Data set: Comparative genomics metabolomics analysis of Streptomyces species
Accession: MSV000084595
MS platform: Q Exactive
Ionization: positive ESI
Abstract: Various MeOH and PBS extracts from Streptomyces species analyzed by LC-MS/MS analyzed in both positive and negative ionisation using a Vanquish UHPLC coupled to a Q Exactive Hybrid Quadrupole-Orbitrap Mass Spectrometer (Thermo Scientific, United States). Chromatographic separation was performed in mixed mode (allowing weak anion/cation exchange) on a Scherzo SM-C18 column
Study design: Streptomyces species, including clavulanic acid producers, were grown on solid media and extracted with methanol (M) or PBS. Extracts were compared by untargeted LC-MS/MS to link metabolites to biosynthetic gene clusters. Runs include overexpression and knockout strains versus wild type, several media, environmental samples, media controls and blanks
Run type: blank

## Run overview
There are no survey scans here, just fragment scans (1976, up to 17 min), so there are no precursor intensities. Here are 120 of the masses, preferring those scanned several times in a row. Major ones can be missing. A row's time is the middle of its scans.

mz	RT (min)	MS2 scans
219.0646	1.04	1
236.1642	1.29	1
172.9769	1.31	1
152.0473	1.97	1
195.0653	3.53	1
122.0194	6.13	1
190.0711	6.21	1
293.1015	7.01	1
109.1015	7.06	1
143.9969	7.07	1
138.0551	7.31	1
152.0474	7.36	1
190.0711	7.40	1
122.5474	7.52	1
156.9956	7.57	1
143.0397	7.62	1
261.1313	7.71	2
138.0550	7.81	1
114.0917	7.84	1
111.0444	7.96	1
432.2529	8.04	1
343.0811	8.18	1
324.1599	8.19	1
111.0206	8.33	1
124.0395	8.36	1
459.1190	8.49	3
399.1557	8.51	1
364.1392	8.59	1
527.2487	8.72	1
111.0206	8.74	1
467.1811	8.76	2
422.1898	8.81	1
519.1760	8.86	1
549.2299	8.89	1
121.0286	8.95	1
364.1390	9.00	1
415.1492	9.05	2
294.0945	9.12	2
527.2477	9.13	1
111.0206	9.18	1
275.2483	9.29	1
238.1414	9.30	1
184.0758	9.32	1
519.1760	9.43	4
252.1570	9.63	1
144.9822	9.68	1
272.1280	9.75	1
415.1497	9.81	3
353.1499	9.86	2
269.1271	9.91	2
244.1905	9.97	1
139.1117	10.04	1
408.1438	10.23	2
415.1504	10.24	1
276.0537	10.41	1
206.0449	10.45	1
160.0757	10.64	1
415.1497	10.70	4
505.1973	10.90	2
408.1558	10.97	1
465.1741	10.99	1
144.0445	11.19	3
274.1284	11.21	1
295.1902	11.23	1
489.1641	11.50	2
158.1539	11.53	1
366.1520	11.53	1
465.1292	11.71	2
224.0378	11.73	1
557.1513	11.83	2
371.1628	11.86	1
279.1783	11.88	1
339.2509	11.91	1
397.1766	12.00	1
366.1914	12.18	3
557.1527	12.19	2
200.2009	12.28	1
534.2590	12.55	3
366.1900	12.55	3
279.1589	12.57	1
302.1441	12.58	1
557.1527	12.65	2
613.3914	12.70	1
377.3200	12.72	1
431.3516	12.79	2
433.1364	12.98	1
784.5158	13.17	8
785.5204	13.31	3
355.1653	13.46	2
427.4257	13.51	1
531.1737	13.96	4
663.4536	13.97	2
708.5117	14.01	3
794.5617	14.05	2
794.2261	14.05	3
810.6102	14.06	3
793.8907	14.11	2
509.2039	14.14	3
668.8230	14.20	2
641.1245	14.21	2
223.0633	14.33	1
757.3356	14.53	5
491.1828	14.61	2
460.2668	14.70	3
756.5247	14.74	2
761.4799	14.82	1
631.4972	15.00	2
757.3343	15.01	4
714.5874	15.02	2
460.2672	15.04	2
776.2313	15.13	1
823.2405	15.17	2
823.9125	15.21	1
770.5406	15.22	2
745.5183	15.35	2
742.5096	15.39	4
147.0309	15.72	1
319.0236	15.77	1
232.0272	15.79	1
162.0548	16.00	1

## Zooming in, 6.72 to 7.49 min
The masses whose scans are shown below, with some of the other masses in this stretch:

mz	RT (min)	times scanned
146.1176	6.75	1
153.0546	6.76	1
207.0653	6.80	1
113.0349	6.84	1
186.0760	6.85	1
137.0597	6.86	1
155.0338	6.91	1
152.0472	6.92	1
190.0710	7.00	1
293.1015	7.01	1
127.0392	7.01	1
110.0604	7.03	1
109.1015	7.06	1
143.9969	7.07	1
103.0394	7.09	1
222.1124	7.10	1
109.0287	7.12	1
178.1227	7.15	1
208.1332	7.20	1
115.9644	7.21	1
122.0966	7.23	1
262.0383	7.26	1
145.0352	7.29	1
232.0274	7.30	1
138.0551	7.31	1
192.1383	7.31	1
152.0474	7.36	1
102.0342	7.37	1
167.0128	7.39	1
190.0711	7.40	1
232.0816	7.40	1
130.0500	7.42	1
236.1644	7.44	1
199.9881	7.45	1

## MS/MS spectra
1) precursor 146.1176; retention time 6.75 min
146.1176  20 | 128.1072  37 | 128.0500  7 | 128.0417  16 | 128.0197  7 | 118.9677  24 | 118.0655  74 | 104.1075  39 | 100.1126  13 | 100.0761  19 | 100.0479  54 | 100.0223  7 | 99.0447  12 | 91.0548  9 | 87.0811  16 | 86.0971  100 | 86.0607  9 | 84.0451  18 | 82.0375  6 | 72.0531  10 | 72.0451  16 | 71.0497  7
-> The ion is C7H16NO2+.
Peak assignments:
- 71.0497 = C4H7O+ (loss of C3H9NO)
- 72.0451 = C3H6NO+ (loss of C4H10O)
- 84.0451 = C4H6NO+
- 86.0607 = C4H8NO+ (loss of C3H8O)
- 86.0971 = C5H12N+ (loss of C2H4O2)
- 87.0811 = C5H11O+ (loss of C2H5NO)
- 100.0761 = C5H10NO+ (loss of C2H6O)
- 100.1126 = C6H14N+ (loss of CH2O2)
- 104.1075 = C5H14NO+ (loss of C2H2O)
- 128.1072 = C7H14NO+ (loss of H2O)
- 146.1176 = precursor

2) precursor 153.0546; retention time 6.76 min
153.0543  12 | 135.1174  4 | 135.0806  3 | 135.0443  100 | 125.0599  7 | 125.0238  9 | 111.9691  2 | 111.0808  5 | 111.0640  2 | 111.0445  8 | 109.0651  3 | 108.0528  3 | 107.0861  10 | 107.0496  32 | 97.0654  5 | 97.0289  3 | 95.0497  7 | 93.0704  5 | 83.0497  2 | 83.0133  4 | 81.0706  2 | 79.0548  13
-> The ion is C8H9O3+.
Peak assignments:
- 79.0548 = C6H7+ (loss of C2H2O3)
- 95.0497 = C6H7O+ (loss of C2H2O2)
- 97.0654 = C6H9O+ (loss of C2O2)
- 107.0496 = C7H7O+ (loss of CH2O2)
- 111.0445 = C6H7O2+ (loss of C2H2O)
- 125.0238 = C6H5O3+ (loss of C2H4)
- 125.0599 = C7H9O2+ (loss of CO)
- 135.0443 = C8H7O2+ (loss of H2O)
- 153.0543 = precursor

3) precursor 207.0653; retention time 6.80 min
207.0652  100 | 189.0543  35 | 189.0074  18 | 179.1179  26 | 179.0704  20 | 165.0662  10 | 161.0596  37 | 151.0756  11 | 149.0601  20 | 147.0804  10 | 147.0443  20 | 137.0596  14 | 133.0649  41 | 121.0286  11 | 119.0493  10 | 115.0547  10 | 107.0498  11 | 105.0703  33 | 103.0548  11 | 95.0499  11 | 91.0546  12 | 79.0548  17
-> The ion is C11H11O4+.
Peak assignments:
- 79.0548 = C6H7+
- 91.0546 = C7H7+
- 95.0499 = C6H7O+
- 103.0548 = C8H7+
- 105.0703 = C8H9+
- 107.0498 = C7H7O+
- 115.0547 = C9H7+ (loss of C2H4O4)
- 119.0493 = C8H7O+ (loss of C3H4O3)
- 121.0286 = C7H5O2+ (loss of C4H6O2)
- 133.0649 = C9H9O+ (loss of C2H2O3)
- 137.0596 = C8H9O2+ (loss of C3H2O2)
- 147.0443 = C9H7O2+ (loss of C2H4O2)
- 149.0601 = C9H9O2+ (loss of C2H2O2)
- 151.0756 = C9H11O2+ (loss of C2O2)
- 161.0596 = C10H9O2+ (loss of CH2O2)
- 179.0704 = C10H11O3+ (loss of CO)
- 189.0543 = C11H9O3+ (loss of H2O)
- 207.0652 = precursor

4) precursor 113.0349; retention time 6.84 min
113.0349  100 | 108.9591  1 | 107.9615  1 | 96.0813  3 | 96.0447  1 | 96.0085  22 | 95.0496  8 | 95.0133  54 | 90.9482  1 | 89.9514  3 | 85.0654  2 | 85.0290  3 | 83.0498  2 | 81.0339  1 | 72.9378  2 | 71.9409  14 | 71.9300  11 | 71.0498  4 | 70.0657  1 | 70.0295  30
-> The ion is C4H5N2O2+.

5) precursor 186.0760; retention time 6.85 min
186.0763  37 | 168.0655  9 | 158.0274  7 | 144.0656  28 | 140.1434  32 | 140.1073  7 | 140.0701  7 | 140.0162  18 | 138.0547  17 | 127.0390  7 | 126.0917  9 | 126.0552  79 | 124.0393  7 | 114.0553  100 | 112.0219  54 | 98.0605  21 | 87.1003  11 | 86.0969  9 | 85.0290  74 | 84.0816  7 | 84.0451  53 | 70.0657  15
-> The ion is C8H12NO4+.
Peak assignments:
- 70.0657 = C4H8N+
- 84.0451 = C4H6NO+
- 84.0816 = C5H10N+
- 85.0290 = C4H5O2+
- 86.0969 = C5H12N+ (loss of C3O4)
- 98.0605 = C5H8NO+ (loss of C3H4O3)
- 114.0553 = C5H8NO2+ (loss of C3H4O2)
- 124.0393 = C6H6NO2+ (loss of C2H6O2)
- 126.0552 = C6H8NO2+ (loss of C2H4O2)
- 127.0390 = C6H7O3+ (loss of C2H5NO)
- 138.0547 = C7H8NO2+ (loss of CH4O2)
- 140.0701 = C7H10NO2+ (loss of CH2O2)
- 144.0656 = C6H10NO3+ (loss of C2H2O)
- 168.0655 = C8H10NO3+ (loss of H2O)
- 186.0763 = precursor

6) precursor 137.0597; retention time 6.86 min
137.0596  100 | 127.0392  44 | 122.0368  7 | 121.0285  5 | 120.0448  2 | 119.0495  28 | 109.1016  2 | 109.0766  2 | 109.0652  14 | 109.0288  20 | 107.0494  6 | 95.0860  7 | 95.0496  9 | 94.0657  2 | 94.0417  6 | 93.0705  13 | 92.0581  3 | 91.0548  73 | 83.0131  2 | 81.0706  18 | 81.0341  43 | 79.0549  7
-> The ion is C8H9O2+.
Peak assignments:
- 79.0549 = C6H7+ (loss of C2H2O2)
- 81.0341 = C5H5O+ (loss of C3H4O)
- 81.0706 = C6H9+ (loss of C2O2)
- 91.0548 = C7H7+ (loss of CH2O2)
- 93.0705 = C7H9+ (loss of CO2)
- 95.0496 = C6H7O+ (loss of C2H2O)
- 107.0494 = C7H7O+ (loss of CH2O)
- 109.0288 = C6H5O2+ (loss of C2H4)
- 109.0652 = C7H9O+ (loss of CO)
- 119.0495 = C8H7O+ (loss of H2O)
- 121.0285 = C7H5O2+ (loss of CH4)
- 137.0596 = precursor

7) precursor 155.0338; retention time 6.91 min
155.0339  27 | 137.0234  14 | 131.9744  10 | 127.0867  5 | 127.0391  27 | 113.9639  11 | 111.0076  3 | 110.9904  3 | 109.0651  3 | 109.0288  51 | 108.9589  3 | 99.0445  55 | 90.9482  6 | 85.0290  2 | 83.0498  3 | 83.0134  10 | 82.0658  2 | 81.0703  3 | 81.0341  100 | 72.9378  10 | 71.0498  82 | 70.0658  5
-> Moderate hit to patulin, O=C1C=C2C(=CCOC2O)O1; C7H6O4 as [M+H]+. The formula is firmer than the structure.
Peak assignments:
- 71.0498 = C4H7O+ (loss of C3O3)
- 81.0341 = C5H5O+ (loss of C2H2O3)
- 83.0134 = C4H3O2+ (loss of C3H4O2)
- 83.0498 = C5H7O+ (loss of C2O3)
- 85.0290 = C4H5O2+ (loss of C3H2O2)
- 99.0445 = C5H7O2+ (loss of C2O2)
- 109.0288 = C6H5O2+ (loss of CH2O2)
- 111.0076 = C5H3O3+ (loss of C2H4O)
- 127.0391 = C6H7O3+ (loss of CO)
- 137.0234 = C7H5O3+ (loss of H2O)
- 155.0339 = precursor

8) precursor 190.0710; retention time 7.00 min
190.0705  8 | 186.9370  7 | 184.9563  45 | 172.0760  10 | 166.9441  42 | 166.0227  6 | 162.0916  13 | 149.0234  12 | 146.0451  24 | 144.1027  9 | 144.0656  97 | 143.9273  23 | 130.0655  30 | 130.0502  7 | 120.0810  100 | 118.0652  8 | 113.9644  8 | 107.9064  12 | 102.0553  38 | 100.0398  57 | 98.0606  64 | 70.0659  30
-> C7H12NO5+; most likely C7H11NO5 as [M+H]+. No structure assigned.
Peak assignments:
- 70.0659 = C4H8N+
- 98.0606 = C5H8NO+ (loss of C2H4O4)
- 100.0398 = C4H6NO2+ (loss of C3H6O3)
- 102.0553 = C4H8NO2+ (loss of C3H4O3)
- 130.0502 = C5H8NO3+ (loss of C2H4O2)
- 144.0656 = C6H10NO3+ (loss of CH2O2)
- 146.0451 = C5H8NO4+ (loss of C2H4O)
- 190.0705 = precursor

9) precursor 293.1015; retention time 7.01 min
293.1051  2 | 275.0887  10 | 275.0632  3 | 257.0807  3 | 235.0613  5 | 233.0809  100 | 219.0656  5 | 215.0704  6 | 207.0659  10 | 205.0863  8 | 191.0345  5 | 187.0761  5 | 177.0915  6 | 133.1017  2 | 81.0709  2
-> [M+H]+ of C15H16O6; a weak lead is LL-Z1640-6, COc1cc(O)c2c(=O)oc(CC(O)CC(C)=O)cc2c1 or something close to it.
Possible structures for C15H16O6 [M+H]+ (probability):
- LL-Z1640-6, COc1cc(O)c2c(=O)oc(CC(O)CC(C)=O)cc2c1: 0.18
- Lunatinin C/D, CC(=O)CC(O)Cc1cc2cc(O)c(C)c(O)c2c(=O)o1: 0.10
- other: 0.72
Peak assignments:
- 177.0915 = C11H13O2+
- 187.0761 = C12H11O2+
- 191.0345 = C10H7O4+
- 205.0863 = C12H13O3+ (loss of C3H4O3)
- 207.0659 = C11H11O4+ (loss of C4H6O2)
- 215.0704 = C13H11O3+ (loss of C2H6O3)
- 219.0656 = C12H11O4+ (loss of C3H6O2)
- 233.0809 = C13H13O4+ (loss of C2H4O2)
- 235.0613 = C12H11O5+ (loss of C3H6O)
- 293.1051 = precursor

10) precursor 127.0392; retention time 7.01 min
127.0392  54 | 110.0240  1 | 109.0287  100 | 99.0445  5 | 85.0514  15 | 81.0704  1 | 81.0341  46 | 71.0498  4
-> The ion is C6H7O3+.
Peak assignments:
- 71.0498 = C4H7O+ (loss of C2O2)
- 81.0341 = C5H5O+ (loss of CH2O2)
- 99.0445 = C5H7O2+ (loss of CO)
- 109.0287 = C6H5O2+ (loss of H2O)
- 127.0392 = precursor

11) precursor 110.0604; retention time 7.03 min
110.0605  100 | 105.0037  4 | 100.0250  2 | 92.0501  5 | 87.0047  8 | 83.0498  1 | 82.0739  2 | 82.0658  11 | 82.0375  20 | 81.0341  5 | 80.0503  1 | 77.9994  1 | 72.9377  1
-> C6H8NO+; most likely C6H7NO as [M+H]+. No structure assigned.

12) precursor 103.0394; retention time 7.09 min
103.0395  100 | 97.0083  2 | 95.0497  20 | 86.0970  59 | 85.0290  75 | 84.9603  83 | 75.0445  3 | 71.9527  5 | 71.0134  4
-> Losses from the precursor: H2O to 85.0290. Low-mass fragments fit 85.0290 C4H5O2+.

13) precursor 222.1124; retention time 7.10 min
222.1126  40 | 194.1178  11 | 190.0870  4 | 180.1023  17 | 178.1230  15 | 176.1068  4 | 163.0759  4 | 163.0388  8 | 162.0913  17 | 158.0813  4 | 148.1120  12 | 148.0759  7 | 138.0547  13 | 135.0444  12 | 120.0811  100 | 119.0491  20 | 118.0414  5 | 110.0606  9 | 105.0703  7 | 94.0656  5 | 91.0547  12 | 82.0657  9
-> The ion is C12H16NO3+.
Peak assignments:
- 82.0657 = C5H8N+
- 91.0547 = C7H7+
- 94.0656 = C6H8N+
- 105.0703 = C8H9+
- 110.0606 = C6H8NO+
- 119.0491 = C8H7O+
- 120.0811 = C8H10N+
- 135.0444 = C8H7O2+ (loss of C4H9NO)
- 138.0547 = C7H8NO2+ (loss of C5H8O)
- 148.0759 = C9H10NO+ (loss of C3H6O2)
- 148.1120 = C10H14N+ (loss of C2H2O3)
- 162.0913 = C10H12NO+ (loss of C2H4O2)
- 163.0388 = C9H7O3+ (loss of C3H9N)
- 163.0759 = C10H11O2+ (loss of C2H5NO)
- 176.1068 = C11H14NO+ (loss of CH2O2)
- 178.1230 = C11H16NO+ (loss of CO2)
- 180.1023 = C10H14NO2+ (loss of C2H2O)
- 190.0870 = C11H12NO2+ (loss of CH4O)
- 194.1178 = C11H16NO2+ (loss of CO)
- 222.1126 = precursor

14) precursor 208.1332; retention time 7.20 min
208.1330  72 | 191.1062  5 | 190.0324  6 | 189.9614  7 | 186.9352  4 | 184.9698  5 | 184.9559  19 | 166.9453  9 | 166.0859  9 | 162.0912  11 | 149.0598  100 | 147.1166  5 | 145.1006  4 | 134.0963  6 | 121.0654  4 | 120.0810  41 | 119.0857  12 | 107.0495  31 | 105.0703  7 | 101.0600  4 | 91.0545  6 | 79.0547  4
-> The ion is C12H18NO2+.
Peak assignments:
- 79.0547 = C6H7+
- 91.0545 = C7H7+
- 101.0600 = C5H9O2+
- 105.0703 = C8H9+
- 107.0495 = C7H7O+
- 119.0857 = C9H11+ (loss of C3H7NO2)
- 120.0810 = C8H10N+ (loss of C4H8O2)
- 134.0963 = C9H12N+ (loss of C3H6O2)
- 145.1006 = C11H13+ (loss of CH5NO2)
- 147.1166 = C11H15+ (loss of CH3NO2)
- 149.0598 = C9H9O2+ (loss of C3H9N)
- 162.0912 = C10H12NO+ (loss of C2H6O)
- 166.0859 = C9H12NO2+ (loss of C3H6)
- 191.1062 = C12H15O2+ (loss of NH3)
- 208.1330 = precursor

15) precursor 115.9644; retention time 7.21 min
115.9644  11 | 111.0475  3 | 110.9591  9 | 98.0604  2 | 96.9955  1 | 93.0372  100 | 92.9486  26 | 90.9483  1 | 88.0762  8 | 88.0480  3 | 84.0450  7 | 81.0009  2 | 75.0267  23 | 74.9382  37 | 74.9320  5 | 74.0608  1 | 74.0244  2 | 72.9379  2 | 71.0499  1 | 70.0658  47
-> Unassigned.

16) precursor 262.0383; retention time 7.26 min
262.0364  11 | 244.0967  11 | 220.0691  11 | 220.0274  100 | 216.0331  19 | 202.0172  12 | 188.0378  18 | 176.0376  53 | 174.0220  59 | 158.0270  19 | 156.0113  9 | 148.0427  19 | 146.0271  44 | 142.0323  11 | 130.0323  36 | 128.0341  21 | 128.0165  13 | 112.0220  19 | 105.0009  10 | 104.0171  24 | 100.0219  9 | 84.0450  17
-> Best ion formula, uncertain: C9H12NO6S+.
Peak assignments:
- 84.0450 = C4H6NO+
- 100.0219 = C4H6NS+
- 104.0171 = C3H6NOS+
- 105.0009 = C3H5O2S+
- 112.0220 = C5H6NS+
- 128.0165 = C5H6NOS+
- 128.0341 = C5H6NO3+
- 130.0323 = C5H8NOS+
- 142.0323 = C6H8NOS+
- 146.0271 = C5H8NO2S+
- 148.0427 = C5H10NO2S+
- 156.0113 = C6H6NO2S+
- 158.0270 = C6H8NO2S+
- 174.0220 = C6H8NO3S+ (loss of C3H4O3)
- 176.0376 = C6H10NO3S+ (loss of C3H2O3)
- 188.0378 = C7H10NO3S+ (loss of C2H2O3)
- 202.0172 = C7H8NO4S+ (loss of C2H4O2)
- 216.0331 = C8H10NO4S+ (loss of CH2O2)
- 220.0274 = C7H10NO5S+ (loss of C2H2O)
- 262.0364 = precursor

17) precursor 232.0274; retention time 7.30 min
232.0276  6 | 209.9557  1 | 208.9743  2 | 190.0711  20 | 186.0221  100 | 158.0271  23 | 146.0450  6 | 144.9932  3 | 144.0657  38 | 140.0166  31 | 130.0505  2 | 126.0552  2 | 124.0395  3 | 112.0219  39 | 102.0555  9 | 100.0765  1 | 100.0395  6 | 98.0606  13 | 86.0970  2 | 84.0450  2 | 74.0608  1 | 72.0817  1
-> C8H10NO5S+; most likely C8H9NO5S as [M+H]+. No structure assigned.
Possible structures for C8H9NO5S [M+H]+ (probability):
- O=C(O)C1CSC2(C(=O)O)CCC(=O)N12: 0.20
- other: 0.80
Peak assignments:
- 98.0606 = C5H8NO+
- 100.0395 = C4H6NO2+
- 102.0555 = C4H8NO2+
- 112.0219 = C5H6NS+
- 140.0166 = C6H6NOS+ (loss of C2H4O4)
- 144.0657 = C6H10NO3+ (loss of C2O2S)
- 146.0450 = C5H8NO4+ (loss of C3H2OS)
- 158.0271 = C6H8NO2S+ (loss of C2H2O3)
- 186.0221 = C7H8NO3S+ (loss of CH2O2)
- 232.0276 = precursor

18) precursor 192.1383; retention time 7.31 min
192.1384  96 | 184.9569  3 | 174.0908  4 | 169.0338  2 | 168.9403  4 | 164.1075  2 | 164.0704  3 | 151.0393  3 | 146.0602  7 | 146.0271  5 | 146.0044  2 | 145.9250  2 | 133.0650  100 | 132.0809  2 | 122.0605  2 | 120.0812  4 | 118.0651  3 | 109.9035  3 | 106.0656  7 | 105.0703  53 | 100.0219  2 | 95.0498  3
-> The ion is C12H18NO+.
Possible structures for C12H18NO [M]+ (probability):
- (4-acetylphenyl)methyl-trimethylazanium, CC(=O)c1ccc(C[N+](C)(C)C)cc1: 0.40
- other: 0.60
Peak assignments:
- 105.0703 = C8H9+ (loss of C4H9NO)
- 106.0656 = C7H8N+ (loss of C5H10O)
- 133.0650 = C9H9O+ (loss of C3H9N)
- 192.1384 = precursor

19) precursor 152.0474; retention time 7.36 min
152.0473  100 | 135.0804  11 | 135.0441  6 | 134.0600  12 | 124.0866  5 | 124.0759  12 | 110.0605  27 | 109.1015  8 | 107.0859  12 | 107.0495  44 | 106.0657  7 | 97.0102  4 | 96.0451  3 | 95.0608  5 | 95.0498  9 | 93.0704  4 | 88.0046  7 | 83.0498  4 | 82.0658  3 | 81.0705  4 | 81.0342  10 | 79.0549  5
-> Low-mass fragments fit 107.0495 C7H7O+, 96.0451 C5H6NO+, 95.0498 C6H7O+, 83.0498 C5H7O+, 81.0342 C5H5O+, 79.0549 C6H7+.

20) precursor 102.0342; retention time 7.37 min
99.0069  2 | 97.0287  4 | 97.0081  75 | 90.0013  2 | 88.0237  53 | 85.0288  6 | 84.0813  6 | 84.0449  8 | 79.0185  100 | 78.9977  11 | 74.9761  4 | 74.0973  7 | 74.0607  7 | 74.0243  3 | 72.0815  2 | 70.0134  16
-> Unknown.

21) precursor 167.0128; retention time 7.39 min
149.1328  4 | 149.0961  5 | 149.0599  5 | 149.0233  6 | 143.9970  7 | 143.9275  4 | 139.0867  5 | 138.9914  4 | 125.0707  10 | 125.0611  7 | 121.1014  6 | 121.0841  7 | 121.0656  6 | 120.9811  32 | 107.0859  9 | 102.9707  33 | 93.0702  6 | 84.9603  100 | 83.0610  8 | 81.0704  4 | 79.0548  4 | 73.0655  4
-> Reads as inorganic or metal-containing ion. This scan alone may not settle the call.

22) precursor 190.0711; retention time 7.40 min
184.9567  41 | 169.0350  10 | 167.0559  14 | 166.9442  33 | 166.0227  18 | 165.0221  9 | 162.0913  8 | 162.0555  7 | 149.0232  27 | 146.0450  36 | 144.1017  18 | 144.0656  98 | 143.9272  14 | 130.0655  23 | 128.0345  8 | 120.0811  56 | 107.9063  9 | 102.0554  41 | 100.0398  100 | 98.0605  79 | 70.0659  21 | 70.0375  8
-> C7H12NO5+; most likely C7H11NO5 as [M+H]+. No structure assigned.
Peak assignments:
- 70.0659 = C4H8N+
- 98.0605 = C5H8NO+ (loss of C2H4O4)
- 100.0398 = C4H6NO2+ (loss of C3H6O3)
- 102.0554 = C4H8NO2+ (loss of C3H4O3)
- 128.0345 = C5H6NO3+ (loss of C2H6O2)
- 144.0656 = C6H10NO3+ (loss of CH2O2)
- 146.0450 = C5H8NO4+ (loss of C2H4O)

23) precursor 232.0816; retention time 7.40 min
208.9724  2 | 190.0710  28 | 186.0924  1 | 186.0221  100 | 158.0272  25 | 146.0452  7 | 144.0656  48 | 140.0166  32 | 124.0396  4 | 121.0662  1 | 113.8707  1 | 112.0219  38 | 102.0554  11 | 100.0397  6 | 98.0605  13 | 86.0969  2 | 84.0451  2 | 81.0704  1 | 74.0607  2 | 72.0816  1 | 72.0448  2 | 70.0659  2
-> Losses from the precursor: C2H2O to 190.0710. Low-mass fragments fit 146.0452 C5H8NO4+, 144.0656 C6H10NO3+, 102.0554 C4H8NO2+, 100.0397 C4H6NO2+, 98.0605 C5H8NO+.

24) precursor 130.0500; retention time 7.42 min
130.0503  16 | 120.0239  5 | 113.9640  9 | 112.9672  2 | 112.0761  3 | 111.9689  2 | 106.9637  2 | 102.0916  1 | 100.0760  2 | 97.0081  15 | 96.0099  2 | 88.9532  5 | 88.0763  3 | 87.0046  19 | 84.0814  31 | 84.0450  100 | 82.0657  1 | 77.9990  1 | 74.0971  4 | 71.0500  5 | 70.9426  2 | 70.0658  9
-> C5H8NO3+; most likely C5H7NO3 as [M+H]+. No structure assigned. Likely class: Carboxylic acids and derivatives.
Possible structures (probability):
- Pyroglutamic acid, O=C1CCC(C(=O)O)N1 as [M+H]+: 0.11
- glutamic acid, NC(CCC(=O)O)C(=O)O as [M+H-H2O]+: 0.11
- 4-Oxoproline, O=C1CNC(C(=O)O)C1 as [M+H]+: 0.04
- other: 0.74
Peak assignments:
- 71.0500 = C4H7O+ (loss of CHNO2)
- 84.0450 = C4H6NO+ (loss of CH2O2)
- 130.0503 = precursor

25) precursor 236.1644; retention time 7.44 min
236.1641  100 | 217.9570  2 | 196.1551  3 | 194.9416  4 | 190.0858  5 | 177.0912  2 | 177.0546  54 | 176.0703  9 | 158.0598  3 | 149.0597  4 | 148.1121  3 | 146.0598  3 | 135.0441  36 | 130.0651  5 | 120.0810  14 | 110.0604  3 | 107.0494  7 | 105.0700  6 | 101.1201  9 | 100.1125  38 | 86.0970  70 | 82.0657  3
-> Best ion formula, uncertain: C14H22NO2+.
Possible structures for C14H22NO2 [M]+ (probability):
- (4-carboxyphenyl)methyl-triethylazanium, CC[N+](CC)(CC)Cc1ccc(C(=O)O)cc1: 0.10
- [carboxy(phenyl)methyl]-triethylazanium, CC[N+](CC)(CC)C(C(=O)O)c1ccccc1: 0.07
- other: 0.83
Peak assignments:
- 86.0970 = C5H12N+
- 100.1125 = C6H14N+
- 105.0700 = C8H9+
- 107.0494 = C7H7O+
- 110.0604 = C6H8NO+
- 120.0810 = C8H10N+
- 135.0441 = C8H7O2+
- 148.1121 = C10H14N+ (loss of C4H8O2)
- 149.0597 = C9H9O2+ (loss of C5H13N)
- 236.1641 = precursor

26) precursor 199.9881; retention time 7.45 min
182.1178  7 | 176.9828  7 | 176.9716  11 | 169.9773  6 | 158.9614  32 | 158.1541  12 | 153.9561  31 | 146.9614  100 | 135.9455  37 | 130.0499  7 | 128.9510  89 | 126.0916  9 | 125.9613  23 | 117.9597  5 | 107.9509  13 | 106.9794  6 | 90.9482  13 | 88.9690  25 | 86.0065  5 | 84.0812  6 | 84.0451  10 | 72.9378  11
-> Reads as inorganic or metal-containing ion.

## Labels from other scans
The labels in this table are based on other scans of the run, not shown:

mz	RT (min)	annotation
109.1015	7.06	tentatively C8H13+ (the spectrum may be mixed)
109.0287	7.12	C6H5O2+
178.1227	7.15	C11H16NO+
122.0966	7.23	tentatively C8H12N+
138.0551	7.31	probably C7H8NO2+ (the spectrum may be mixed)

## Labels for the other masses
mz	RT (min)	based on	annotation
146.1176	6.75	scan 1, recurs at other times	C7H16NO2+ (perhaps background, or a peak's tail)
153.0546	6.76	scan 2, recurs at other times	C8H9O3+ (perhaps background, or a peak's tail)
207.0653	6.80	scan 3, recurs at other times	C11H11O4+ (perhaps background, or a peak's tail)
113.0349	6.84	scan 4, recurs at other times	probably C4H5N2O2+ (perhaps background, or a peak's tail)
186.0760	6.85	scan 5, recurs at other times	C8H12NO4+ (perhaps background, or a peak's tail)
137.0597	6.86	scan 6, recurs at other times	C8H9O2+ (perhaps background, or a peak's tail)
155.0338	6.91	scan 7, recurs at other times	tentatively patulin or an isomer, C7H6O4 [M+H]+ (perhaps background, or a peak's tail)
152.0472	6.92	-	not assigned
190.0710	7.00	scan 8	probably C7H11NO5 [M+H]+
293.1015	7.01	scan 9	tentatively LL-Z1640-6 or an isomer, C15H16O6 [M+H]+
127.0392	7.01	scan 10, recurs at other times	C6H7O3+ (perhaps background, or a peak's tail)
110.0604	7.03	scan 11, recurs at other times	probably C6H7NO [M+H]+ (perhaps background, or a peak's tail)
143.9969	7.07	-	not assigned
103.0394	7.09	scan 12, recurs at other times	not assigned (perhaps background, or a peak's tail)
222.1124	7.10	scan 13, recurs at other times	C12H16NO3+ (perhaps background, or a peak's tail)
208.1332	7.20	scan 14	C12H18NO2+
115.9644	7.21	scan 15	not assigned
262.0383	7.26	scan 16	tentatively C9H12NO6S+
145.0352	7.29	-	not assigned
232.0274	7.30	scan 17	probably C8H9NO5S [M+H]+
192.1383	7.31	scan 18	C12H18NO+
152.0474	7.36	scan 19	not assigned
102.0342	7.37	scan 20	not assigned
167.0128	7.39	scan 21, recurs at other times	probably an inorganic or metal-containing ion (perhaps background, or a peak's tail)
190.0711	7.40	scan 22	probably C7H11NO5 [M+H]+
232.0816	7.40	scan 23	not assigned
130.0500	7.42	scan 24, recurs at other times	probably C5H7NO3 [M+H]+ (perhaps background, or a peak's tail)
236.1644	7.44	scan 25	tentatively C14H22NO2+
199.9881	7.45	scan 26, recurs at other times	probably an inorganic or metal-containing ion (perhaps background, or a peak's tail)